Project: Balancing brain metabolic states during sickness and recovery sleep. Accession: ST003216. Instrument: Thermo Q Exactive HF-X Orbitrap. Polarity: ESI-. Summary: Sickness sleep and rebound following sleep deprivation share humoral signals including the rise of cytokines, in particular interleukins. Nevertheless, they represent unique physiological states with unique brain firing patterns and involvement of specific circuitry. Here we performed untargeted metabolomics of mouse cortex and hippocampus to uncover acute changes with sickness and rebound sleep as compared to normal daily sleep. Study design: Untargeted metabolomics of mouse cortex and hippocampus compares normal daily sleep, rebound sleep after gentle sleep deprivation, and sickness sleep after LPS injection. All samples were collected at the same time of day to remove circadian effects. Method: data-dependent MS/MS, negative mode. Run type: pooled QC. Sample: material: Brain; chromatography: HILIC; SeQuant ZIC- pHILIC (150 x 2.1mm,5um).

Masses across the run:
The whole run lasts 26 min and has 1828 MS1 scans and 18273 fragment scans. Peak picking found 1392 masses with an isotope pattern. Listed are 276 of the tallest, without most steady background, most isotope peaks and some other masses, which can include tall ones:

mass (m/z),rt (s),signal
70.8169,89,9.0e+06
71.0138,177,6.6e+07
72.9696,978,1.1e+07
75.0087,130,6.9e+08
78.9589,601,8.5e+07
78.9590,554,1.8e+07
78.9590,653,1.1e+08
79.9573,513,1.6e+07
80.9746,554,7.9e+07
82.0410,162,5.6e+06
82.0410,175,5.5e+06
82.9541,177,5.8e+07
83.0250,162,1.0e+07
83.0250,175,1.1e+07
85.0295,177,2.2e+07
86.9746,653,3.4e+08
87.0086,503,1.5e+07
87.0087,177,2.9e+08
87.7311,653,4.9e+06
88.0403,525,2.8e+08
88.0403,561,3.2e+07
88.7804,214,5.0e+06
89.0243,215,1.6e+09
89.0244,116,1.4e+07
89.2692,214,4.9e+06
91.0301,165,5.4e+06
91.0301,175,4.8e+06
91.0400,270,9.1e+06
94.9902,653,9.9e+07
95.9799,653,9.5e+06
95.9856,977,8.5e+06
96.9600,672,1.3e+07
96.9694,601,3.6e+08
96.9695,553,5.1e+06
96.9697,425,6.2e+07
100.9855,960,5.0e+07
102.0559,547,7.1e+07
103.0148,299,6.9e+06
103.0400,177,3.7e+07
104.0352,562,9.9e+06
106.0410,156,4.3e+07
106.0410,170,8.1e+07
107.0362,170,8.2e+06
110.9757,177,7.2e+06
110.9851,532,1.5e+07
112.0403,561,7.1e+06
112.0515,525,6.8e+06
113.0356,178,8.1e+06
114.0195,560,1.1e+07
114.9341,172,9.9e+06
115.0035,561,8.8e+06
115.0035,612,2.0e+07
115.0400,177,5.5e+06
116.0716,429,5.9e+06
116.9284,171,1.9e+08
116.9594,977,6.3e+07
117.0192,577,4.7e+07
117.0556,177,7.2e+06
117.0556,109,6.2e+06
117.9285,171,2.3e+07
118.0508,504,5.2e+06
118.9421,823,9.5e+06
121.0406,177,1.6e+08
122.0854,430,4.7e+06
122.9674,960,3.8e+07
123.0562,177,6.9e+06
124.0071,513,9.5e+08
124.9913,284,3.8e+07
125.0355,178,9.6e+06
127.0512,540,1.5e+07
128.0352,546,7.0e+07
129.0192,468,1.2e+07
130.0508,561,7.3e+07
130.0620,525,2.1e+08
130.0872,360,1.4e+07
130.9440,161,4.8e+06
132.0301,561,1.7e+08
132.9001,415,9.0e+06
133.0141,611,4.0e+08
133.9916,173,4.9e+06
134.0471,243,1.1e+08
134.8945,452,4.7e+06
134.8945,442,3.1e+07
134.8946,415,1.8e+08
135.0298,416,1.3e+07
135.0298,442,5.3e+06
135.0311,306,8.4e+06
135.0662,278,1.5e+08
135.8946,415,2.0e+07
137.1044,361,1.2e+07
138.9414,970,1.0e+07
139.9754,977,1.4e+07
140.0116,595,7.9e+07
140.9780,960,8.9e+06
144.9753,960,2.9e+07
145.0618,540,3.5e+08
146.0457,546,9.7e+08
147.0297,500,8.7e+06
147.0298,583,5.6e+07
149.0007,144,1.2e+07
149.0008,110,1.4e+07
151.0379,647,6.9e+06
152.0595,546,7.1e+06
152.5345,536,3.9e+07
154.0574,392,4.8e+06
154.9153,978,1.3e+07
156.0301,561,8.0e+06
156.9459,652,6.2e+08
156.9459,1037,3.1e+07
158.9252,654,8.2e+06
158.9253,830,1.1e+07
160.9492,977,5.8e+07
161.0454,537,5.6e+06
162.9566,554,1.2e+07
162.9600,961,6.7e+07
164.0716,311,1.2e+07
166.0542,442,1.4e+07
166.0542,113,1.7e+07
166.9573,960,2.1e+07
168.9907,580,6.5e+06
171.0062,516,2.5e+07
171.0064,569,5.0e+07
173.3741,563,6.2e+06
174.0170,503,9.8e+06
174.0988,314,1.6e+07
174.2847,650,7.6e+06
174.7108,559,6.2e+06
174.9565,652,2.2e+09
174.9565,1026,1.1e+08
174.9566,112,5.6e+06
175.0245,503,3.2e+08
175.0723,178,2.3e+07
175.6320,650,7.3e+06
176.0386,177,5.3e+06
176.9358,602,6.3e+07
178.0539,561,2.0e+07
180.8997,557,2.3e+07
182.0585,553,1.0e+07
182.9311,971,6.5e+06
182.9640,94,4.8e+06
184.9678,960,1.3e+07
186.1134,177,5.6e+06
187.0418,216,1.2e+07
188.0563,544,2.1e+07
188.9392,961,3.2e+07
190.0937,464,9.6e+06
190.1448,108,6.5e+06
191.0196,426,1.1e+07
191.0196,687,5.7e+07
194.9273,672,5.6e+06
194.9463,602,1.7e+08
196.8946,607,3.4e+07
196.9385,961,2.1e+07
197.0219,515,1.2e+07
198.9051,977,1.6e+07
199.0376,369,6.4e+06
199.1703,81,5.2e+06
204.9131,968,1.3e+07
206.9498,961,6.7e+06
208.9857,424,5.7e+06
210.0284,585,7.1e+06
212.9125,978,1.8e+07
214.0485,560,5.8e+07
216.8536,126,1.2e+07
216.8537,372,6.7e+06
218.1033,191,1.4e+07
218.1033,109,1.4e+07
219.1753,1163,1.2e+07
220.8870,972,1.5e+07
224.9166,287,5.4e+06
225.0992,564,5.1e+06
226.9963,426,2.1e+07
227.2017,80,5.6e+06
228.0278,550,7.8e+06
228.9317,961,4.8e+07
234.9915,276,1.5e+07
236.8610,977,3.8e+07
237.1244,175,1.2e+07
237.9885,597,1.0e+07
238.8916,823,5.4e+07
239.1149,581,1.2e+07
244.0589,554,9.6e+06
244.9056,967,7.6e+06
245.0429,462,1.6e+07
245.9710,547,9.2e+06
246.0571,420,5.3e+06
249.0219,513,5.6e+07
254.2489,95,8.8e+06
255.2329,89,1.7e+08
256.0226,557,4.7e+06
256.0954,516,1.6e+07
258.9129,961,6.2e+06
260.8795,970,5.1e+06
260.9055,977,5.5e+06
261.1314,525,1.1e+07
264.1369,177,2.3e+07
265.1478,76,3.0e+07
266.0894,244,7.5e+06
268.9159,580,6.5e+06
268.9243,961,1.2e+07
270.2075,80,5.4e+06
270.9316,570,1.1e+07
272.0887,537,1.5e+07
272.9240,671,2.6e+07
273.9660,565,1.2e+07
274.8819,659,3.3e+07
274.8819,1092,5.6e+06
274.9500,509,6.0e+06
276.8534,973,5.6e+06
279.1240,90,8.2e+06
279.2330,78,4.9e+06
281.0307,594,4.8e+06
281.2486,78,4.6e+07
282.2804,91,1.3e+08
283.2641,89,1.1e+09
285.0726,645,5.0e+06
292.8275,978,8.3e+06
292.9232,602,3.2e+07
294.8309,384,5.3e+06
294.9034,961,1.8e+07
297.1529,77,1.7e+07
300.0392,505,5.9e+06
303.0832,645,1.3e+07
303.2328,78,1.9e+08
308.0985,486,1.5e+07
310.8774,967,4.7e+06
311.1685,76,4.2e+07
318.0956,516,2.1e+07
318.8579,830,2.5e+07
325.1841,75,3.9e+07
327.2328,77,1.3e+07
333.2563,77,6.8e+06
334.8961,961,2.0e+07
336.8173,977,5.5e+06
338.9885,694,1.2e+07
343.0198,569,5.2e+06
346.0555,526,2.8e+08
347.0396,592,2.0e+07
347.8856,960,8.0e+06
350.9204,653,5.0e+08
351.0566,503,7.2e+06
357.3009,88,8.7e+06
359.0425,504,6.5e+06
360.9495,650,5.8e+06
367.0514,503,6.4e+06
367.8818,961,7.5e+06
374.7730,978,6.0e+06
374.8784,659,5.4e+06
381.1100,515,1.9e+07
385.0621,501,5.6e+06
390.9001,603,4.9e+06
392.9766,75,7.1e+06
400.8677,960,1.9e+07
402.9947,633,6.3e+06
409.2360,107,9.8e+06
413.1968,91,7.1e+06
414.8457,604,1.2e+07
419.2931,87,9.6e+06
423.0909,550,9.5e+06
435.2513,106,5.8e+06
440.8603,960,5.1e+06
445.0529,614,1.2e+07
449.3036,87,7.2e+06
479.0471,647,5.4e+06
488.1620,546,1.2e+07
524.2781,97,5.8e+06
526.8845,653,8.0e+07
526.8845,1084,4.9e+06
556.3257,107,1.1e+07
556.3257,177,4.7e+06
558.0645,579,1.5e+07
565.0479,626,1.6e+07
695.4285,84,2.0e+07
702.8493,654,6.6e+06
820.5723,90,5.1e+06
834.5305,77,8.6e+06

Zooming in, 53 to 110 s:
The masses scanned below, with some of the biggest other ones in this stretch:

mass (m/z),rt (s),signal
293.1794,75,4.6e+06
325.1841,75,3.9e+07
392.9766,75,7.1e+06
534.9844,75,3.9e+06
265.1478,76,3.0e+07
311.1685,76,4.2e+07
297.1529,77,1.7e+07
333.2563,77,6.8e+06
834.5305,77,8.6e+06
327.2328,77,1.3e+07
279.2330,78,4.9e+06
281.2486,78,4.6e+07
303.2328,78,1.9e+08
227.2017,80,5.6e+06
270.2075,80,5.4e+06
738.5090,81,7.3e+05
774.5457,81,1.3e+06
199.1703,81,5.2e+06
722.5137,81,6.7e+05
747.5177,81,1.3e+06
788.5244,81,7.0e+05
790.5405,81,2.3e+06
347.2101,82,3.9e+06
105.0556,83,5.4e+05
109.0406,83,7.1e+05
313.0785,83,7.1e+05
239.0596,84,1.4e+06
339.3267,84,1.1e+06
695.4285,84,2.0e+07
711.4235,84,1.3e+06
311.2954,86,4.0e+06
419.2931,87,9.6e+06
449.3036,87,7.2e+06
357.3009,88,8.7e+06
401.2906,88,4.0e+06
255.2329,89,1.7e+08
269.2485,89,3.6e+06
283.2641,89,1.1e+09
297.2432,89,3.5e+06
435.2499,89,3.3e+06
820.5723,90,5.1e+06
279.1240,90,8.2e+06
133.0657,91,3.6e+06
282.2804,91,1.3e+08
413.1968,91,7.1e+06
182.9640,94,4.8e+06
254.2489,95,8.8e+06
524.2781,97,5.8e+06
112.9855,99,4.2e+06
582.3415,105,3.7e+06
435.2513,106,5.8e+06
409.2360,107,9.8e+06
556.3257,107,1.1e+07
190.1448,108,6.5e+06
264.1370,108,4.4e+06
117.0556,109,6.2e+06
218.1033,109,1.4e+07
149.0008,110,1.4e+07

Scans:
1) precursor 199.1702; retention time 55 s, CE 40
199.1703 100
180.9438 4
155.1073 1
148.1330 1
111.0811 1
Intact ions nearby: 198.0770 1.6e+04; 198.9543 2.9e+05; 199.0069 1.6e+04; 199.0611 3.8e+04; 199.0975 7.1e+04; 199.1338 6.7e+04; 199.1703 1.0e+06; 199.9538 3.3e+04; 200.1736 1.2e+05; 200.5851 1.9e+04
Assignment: Composition C12H23O2-; not identified further.

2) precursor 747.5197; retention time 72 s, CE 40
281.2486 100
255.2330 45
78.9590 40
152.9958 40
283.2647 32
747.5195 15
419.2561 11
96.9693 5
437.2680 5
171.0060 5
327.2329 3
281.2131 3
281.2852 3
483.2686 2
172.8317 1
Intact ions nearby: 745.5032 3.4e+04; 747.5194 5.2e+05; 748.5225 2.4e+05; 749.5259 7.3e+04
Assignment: phosphatidylglycerol (or its isomer BMP); PG 16:0_18:1; C40H77O10P; [M-H]-. Chain lengths come from the fragments; sn-positions and double-bond positions are open.
Fragment ions:
78.9590 = O3P-
96.9693 = H2O4P-
152.9958 = C3H6O5P-
171.0060 = C3H8O6P-
255.2330 = C16H31O2-
281.2486 = C18H33O2-
283.2647 = C18H35O2-
419.2561 = C21H40O6P-
437.2680 = C21H42O7P-
747.5195 = C40H76O10P- precursor

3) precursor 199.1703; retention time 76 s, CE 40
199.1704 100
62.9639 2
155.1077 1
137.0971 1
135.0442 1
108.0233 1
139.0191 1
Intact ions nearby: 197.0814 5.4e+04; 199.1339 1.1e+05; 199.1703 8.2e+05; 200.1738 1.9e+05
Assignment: Best ion formula, uncertain: C12H23O2-.

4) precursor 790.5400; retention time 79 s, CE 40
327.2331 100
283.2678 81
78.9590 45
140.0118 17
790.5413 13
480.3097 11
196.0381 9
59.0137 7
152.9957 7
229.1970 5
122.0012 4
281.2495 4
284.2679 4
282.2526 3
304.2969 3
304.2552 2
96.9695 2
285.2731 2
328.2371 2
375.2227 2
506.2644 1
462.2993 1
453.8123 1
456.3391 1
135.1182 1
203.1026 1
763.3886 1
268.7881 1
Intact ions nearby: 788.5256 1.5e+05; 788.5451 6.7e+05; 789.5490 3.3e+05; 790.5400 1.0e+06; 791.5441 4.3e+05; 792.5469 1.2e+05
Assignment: Ion C45H77NO8P-, likely [M-H]- of C45H78NO8P; structure open. Confidence 0.97.
Fragment ions:
59.0137 = C2H3O2-
78.9590 = O3P-
122.0012 = C2H5NO3P-
140.0118 = C2H7NO4P-
152.9957 = C3H6O5P-
196.0381 = C5H11NO5P-
327.2331 = C22H31O2-
480.3097 = C23H47NO7P-
790.5413 = C45H77NO8P- precursor

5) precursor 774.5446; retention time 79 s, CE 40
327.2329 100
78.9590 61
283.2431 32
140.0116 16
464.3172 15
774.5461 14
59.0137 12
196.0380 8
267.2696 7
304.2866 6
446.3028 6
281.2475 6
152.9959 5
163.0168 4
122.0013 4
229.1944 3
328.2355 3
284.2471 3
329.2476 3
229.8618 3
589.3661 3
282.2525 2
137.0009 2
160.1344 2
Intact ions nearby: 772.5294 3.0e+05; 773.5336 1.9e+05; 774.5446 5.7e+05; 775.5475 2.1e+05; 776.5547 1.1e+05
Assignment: Tentatively the lipid PE O-40:7 (C45H78NO7P, [M-H]-). Confidence 0.58.
Fragment ions:
59.0137 = C2H3O2-
78.9590 = O3P-
140.0116 = C2H7NO4P-
152.9959 = C3H6O5P-
163.0168 = C5H8O4P-
196.0380 = C5H11NO5P-
267.2696 = C18H35O-
281.2475 = C18H33O2-
283.2431 = C21H31-
327.2329 = C22H31O2-
446.3028 = C23H45NO5P-
464.3172 = C30H42NO3-
774.5461 = C45H77NO7P- precursor

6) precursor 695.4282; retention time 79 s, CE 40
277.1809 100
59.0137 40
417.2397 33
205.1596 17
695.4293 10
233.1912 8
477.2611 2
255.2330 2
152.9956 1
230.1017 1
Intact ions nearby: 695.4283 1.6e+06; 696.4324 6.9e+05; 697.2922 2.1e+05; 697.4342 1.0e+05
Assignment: Putatively Antioxidant 697 (C40H60N2O8, [M-H]-): CC(C)(C)c1cc(CCC(=O)OCCNC(=O)C(=O)NCCOC(=O)CCc2cc(C(C)(C)C)c(O)c(C(C)(C)C)c2)cc(C(C)(C)C)c1O Regioisomers cannot be ruled out by MS2.
Fragment ions:
59.0137 = C2H3O2- acetate or sugar cross-ring ion
205.1596 = C14H21O- (*c1cc(C(C)(C)C)c(O)c(C(C)(C)C)c1)
233.1912 = C16H25O- (*CCc1cc(C(C)(C)C)c(O)c(C(C)(C)C)c1)
277.1809 = C17H25O3- (*OC(=O)CCc1cc(C(C)(C)C)c(O)c(C(C)(C)C)c1)
417.2397 = C23H33N2O5-
477.2611 = C25H37N2O7-
695.4293 = C40H59N2O8- precursor

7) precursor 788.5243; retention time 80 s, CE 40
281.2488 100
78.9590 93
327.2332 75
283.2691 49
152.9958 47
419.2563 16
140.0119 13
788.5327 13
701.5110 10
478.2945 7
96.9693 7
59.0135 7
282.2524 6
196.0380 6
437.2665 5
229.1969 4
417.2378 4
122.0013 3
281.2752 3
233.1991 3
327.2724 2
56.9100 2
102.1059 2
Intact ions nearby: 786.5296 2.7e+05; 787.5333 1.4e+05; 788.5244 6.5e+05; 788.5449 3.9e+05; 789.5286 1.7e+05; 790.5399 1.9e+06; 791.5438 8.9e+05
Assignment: Fragments are those of a phosphatidylethanolamine. Mass fits PE 18:1_22:6, C45H76NO8P, as [M-H]-. Double-bond positions are not determined.
Fragment ions:
59.0135 = C2H3O2-
78.9590 = O3P-
96.9693 = H2O4P-
140.0119 = C2H7NO4P-
152.9958 = C3H6O5P-
196.0380 = C5H11NO5P-
229.1969 = C17H25-
281.2488 = C18H33O2-
327.2332 = C22H31O2-
419.2563 = C21H40O6P-
437.2665 = C21H42O7P-
478.2945 = C23H45NO7P-

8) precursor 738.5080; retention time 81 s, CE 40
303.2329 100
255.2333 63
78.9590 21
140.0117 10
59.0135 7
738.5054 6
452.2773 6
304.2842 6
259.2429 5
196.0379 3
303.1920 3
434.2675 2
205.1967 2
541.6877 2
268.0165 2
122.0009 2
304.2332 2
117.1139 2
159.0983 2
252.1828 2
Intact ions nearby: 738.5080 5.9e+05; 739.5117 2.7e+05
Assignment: [M-H]- of PE 16:0_20:4, C41H74NO8P (rule-based lipid annotation).
Fragment ions:
59.0135 = C2H3O2-
78.9590 = O3P-
140.0117 = C2H7NO4P-
255.2333 = C16H31O2-
259.2429 = C19H31-
303.2329 = C20H31O2-
452.2773 = C21H43NO7P-
738.5054 = C41H73NO8P- precursor

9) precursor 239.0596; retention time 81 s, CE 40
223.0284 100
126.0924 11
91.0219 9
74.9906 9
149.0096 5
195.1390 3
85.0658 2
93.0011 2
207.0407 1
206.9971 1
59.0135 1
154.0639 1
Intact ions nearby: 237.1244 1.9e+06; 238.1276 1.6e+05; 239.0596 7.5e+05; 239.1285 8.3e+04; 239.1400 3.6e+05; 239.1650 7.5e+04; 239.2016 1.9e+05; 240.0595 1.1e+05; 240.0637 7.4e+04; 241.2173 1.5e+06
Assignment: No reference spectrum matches. Formula candidates: C8H15O6S-, score 0.60. Top candidate: [M-H]- of C8H16O6S. Assuming C8H15O6S-: fragments: 223.0284 C7H11O6S-, 149.0096 C4H5O6-, 91.0219 C3H7OS-, 74.9906 C2H3OS-. The spectrum may be mixed.

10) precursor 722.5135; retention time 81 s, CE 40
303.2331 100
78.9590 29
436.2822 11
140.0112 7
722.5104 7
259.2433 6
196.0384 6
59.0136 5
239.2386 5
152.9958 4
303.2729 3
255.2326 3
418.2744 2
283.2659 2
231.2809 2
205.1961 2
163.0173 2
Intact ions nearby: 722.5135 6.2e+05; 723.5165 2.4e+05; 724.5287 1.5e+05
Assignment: Ion C41H73NO7P-, likely [M-H]- of C41H74NO7P; structure open. Confidence 0.99. Class: Glycerophospholipids.
Fragment ions:
59.0136 = C2H3O2-
78.9590 = O3P-
140.0112 = C2H7NO4P-
196.0384 = C5H11NO5P-
239.2386 = C16H31O-
259.2433 = C19H31-
303.2331 = C20H31O2-
436.2822 = C21H43NO6P-
722.5104 = C41H73NO7P- precursor

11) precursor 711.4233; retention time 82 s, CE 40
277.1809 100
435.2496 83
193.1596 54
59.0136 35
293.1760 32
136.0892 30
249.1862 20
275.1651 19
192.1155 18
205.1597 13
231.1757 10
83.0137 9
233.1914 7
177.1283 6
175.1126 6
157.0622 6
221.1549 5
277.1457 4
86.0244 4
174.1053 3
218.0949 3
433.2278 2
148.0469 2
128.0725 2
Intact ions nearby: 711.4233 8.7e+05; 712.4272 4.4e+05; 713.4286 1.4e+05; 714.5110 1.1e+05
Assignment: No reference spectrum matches. Formula candidates: C40H59N2O9-, score 0.14.

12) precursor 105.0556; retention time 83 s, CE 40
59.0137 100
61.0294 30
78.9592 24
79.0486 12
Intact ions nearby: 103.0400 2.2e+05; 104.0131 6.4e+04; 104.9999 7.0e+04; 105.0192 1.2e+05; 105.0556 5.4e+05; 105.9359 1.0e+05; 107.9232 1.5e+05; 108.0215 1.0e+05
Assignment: Tentatively Diethylene glycol, OCCOCCO or a related isomer (C4H10O3, [M-H]-). Confidence 0.51. Class: Organooxygen compounds.
Candidates for C4H10O3 [M-H]-, with the chance of each:
46% Diethylene glycol, OCCOCCO
54% other
Fragment ions:
59.0137 = C2H3O2- (C2H6O lost)
61.0294 = C2H5O2- (C2H4O lost)

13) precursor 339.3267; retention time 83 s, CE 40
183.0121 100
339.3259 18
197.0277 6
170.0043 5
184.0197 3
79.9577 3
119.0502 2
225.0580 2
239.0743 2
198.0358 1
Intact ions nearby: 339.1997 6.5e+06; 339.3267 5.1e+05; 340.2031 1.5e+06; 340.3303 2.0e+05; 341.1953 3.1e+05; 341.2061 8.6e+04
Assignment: Best ion formula, uncertain: C22H43O2-. The spectrum may be mixed.

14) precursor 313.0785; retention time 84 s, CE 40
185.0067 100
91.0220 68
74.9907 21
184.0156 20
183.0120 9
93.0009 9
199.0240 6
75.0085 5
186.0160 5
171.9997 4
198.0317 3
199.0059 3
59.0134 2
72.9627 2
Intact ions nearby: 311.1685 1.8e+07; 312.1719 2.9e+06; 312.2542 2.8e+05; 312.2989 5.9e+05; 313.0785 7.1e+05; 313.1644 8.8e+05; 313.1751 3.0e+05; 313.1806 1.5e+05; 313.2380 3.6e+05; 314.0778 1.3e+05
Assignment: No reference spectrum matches. Formula candidates: C14H18ClN2O2S-, score 0.11. The spectrum may be mixed.

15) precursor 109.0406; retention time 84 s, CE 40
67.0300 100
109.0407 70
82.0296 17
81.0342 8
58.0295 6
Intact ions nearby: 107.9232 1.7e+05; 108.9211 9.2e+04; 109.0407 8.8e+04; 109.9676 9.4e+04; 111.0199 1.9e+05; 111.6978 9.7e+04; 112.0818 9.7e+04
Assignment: Ion C5H5N2O-, likely [M-H]- of C5H6N2O; structure open. Confidence 0.99.
Candidates for C5H6N2O [M-H]-, with the chance of each:
31% N-[(Z)-2-cyanoethenyl]acetamide, CC(=O)NC=CC#N
12% N-(1-cyanoethenyl)acetamide, C=C(C#N)NC(C)=O
4% 1-Acetylimidazole, CC(=O)n1ccnc1
53% other
Fragment ions:
67.0300 = C3H3N2- (C2H2O lost)
82.0296 = C4H4NO- (HCN lost)
109.0407 = C5H5N2O- precursor

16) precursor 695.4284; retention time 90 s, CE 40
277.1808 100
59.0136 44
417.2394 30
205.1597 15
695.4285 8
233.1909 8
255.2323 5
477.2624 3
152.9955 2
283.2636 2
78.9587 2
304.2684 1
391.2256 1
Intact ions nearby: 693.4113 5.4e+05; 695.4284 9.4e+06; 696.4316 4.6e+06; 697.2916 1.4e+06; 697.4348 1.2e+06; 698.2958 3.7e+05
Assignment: [M-H]- of Antioxidant 697 (C40H60N2O8); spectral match. CC(C)(C)c1cc(CCC(=O)OCCNC(=O)C(=O)NCCOC(=O)CCc2cc(C(C)(C)C)c(O)c(C(C)(C)C)c2)cc(C(C)(C)C)c1O.
Fragment ions:
59.0136 = C2H3O2- acetate or sugar cross-ring ion
205.1597 = C14H21O- (*c1cc(C(C)(C)C)c(O)c(C(C)(C)C)c1)
233.1909 = C16H25O- (*CCc1cc(C(C)(C)C)c(O)c(C(C)(C)C)c1)
277.1808 = C17H25O3- (*OC(=O)CCc1cc(C(C)(C)C)c(O)c(C(C)(C)C)c1)
417.2394 = C23H33N2O5-
695.4285 = C40H59N2O8- precursor

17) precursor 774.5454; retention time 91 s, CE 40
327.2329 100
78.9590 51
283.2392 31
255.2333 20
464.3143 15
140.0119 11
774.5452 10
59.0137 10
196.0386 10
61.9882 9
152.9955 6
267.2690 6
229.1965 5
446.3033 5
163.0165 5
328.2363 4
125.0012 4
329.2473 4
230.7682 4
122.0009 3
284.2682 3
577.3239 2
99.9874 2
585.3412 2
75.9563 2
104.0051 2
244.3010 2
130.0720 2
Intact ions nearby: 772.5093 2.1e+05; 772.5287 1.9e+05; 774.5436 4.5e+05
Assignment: Tentatively the lipid PE O-40:7 (C45H78NO7P, [M-H]-). Confidence 0.57.
Fragment ions:
59.0137 = C2H3O2-
78.9590 = O3P-
125.0012 = C2H6O4P-
140.0119 = C2H7NO4P-
152.9955 = C3H6O5P-
163.0165 = C5H8O4P-
196.0386 = C5H11NO5P-
229.1965 = C17H25-
255.2333 = C16H31O2-
267.2690 = C18H35O-
327.2329 = C22H31O2-
446.3033 = C23H45NO5P-
464.3143 = C23H47NO6P-
774.5452 = C45H77NO7P- precursor

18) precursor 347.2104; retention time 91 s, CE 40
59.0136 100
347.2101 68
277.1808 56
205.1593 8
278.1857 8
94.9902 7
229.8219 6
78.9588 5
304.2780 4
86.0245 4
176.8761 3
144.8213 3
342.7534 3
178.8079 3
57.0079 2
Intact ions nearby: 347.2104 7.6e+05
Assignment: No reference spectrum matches. Formula candidates: C17H32ClN2O3-, score 0.09.

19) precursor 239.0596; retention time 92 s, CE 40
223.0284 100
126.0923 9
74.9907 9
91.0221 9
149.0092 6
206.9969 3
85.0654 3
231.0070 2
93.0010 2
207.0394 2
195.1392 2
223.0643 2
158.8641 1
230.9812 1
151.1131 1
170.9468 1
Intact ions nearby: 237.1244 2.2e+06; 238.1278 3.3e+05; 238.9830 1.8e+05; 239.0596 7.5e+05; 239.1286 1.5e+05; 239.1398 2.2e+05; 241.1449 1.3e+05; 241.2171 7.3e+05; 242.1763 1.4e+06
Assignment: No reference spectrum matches. Formula candidates: C8H15O6S-, score 0.62. Top candidate: [M-H]- of C8H16O6S. Assuming C8H15O6S-: assigned ions: 223.0284 C7H11O6S-, 149.0092 C4H5O6-, 91.0221 C3H7OS-, 74.9907 C2H3OS-.

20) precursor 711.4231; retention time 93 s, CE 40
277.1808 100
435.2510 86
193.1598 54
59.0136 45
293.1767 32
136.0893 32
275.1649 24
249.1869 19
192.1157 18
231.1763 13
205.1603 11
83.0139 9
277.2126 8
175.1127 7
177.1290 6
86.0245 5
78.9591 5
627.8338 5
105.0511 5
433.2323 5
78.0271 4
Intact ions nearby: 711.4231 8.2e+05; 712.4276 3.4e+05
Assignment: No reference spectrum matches. Formula: undetermined.

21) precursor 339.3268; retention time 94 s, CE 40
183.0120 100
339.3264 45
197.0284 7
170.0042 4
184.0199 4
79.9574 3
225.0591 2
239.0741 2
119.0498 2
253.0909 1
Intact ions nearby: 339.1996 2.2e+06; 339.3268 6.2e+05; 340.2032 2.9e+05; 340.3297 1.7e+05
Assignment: Best ion formula, uncertain: C22H43O2-. The spectrum may be mixed.

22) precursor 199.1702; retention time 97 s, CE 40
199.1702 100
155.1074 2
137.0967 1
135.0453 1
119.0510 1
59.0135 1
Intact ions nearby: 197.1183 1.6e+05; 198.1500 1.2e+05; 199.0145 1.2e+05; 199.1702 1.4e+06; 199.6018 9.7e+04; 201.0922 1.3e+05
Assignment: Ion C12H23O2-, likely [M-H]- of C12H24O2; structure open. Confidence 0.90.
Fragment ions:
59.0135 = C2H3O2-
137.0967 = C9H13O-
155.1074 = C9H15O2- (C3H8 lost)
199.1702 = C12H23O2- precursor

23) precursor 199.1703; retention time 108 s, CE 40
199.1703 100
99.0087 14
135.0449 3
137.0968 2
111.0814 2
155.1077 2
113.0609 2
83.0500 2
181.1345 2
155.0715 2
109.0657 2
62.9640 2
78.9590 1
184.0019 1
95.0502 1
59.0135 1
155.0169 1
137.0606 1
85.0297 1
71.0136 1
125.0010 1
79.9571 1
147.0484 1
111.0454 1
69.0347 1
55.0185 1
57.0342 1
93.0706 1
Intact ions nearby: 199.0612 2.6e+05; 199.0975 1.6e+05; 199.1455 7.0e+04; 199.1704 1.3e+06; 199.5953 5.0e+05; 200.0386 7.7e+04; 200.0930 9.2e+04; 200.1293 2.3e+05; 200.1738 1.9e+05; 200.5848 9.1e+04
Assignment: Ion C12H23O2-, likely [M-H]- of C12H24O2; structure open.

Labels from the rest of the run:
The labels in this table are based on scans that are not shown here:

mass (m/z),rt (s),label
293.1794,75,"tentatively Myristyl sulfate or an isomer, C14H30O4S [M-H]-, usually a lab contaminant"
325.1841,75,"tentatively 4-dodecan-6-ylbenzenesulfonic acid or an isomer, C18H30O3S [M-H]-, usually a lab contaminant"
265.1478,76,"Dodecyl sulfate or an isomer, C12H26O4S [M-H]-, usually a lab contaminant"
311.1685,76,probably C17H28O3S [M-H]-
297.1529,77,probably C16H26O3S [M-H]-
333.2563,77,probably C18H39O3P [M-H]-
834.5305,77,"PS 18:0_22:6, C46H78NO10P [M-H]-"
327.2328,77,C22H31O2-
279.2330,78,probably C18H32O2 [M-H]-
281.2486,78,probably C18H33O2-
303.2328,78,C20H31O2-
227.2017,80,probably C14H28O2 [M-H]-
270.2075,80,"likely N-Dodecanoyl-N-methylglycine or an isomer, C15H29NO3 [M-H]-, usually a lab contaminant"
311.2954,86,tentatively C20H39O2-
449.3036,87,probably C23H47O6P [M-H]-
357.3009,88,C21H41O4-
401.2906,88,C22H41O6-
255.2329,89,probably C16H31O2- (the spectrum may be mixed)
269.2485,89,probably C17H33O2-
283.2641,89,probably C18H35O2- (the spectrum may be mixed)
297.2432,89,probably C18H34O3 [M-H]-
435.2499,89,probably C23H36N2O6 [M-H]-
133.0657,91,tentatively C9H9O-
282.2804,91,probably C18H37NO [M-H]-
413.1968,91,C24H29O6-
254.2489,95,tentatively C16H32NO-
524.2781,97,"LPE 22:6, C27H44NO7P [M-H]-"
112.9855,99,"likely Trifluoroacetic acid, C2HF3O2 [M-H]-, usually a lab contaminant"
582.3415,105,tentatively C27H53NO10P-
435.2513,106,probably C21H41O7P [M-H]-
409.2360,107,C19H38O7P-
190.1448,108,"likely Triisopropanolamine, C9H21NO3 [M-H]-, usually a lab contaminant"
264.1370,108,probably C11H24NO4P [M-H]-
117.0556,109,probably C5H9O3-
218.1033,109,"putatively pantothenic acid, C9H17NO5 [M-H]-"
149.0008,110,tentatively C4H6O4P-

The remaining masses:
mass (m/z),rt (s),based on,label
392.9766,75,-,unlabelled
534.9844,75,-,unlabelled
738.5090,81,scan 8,"PE 16:0_20:4, C41H74NO8P [M-H]-"
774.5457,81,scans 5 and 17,"tentatively PE O-40:7, C45H78NO7P [M-H]-"
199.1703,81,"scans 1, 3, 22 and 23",probably C12H24O2 [M-H]-
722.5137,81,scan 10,probably C41H74NO7P [M-H]-
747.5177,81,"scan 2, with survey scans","probably an isotope peak of 746.5143, and not the ion that its scan alone suggests"
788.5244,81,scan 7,"PE 18:1_22:6, C45H76NO8P [M-H]-"
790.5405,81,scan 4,probably C45H78NO8P [M-H]-
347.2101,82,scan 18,unlabelled
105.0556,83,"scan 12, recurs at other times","tentatively Diethylene glycol or an isomer, C4H10O3 [M-H]-, usually a lab contaminant (perhaps background, or a peak's tail)"
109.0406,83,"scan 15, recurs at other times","probably C5H6N2O [M-H]- (perhaps background, or a peak's tail)"
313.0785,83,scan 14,unlabelled
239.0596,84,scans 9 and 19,unlabelled
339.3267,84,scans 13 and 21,tentatively C22H43O2- (the spectrum may be mixed)
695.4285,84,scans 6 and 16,"putatively Antioxidant 697, C40H60N2O8 [M-H]-, usually a lab contaminant"
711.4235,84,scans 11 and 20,unlabelled
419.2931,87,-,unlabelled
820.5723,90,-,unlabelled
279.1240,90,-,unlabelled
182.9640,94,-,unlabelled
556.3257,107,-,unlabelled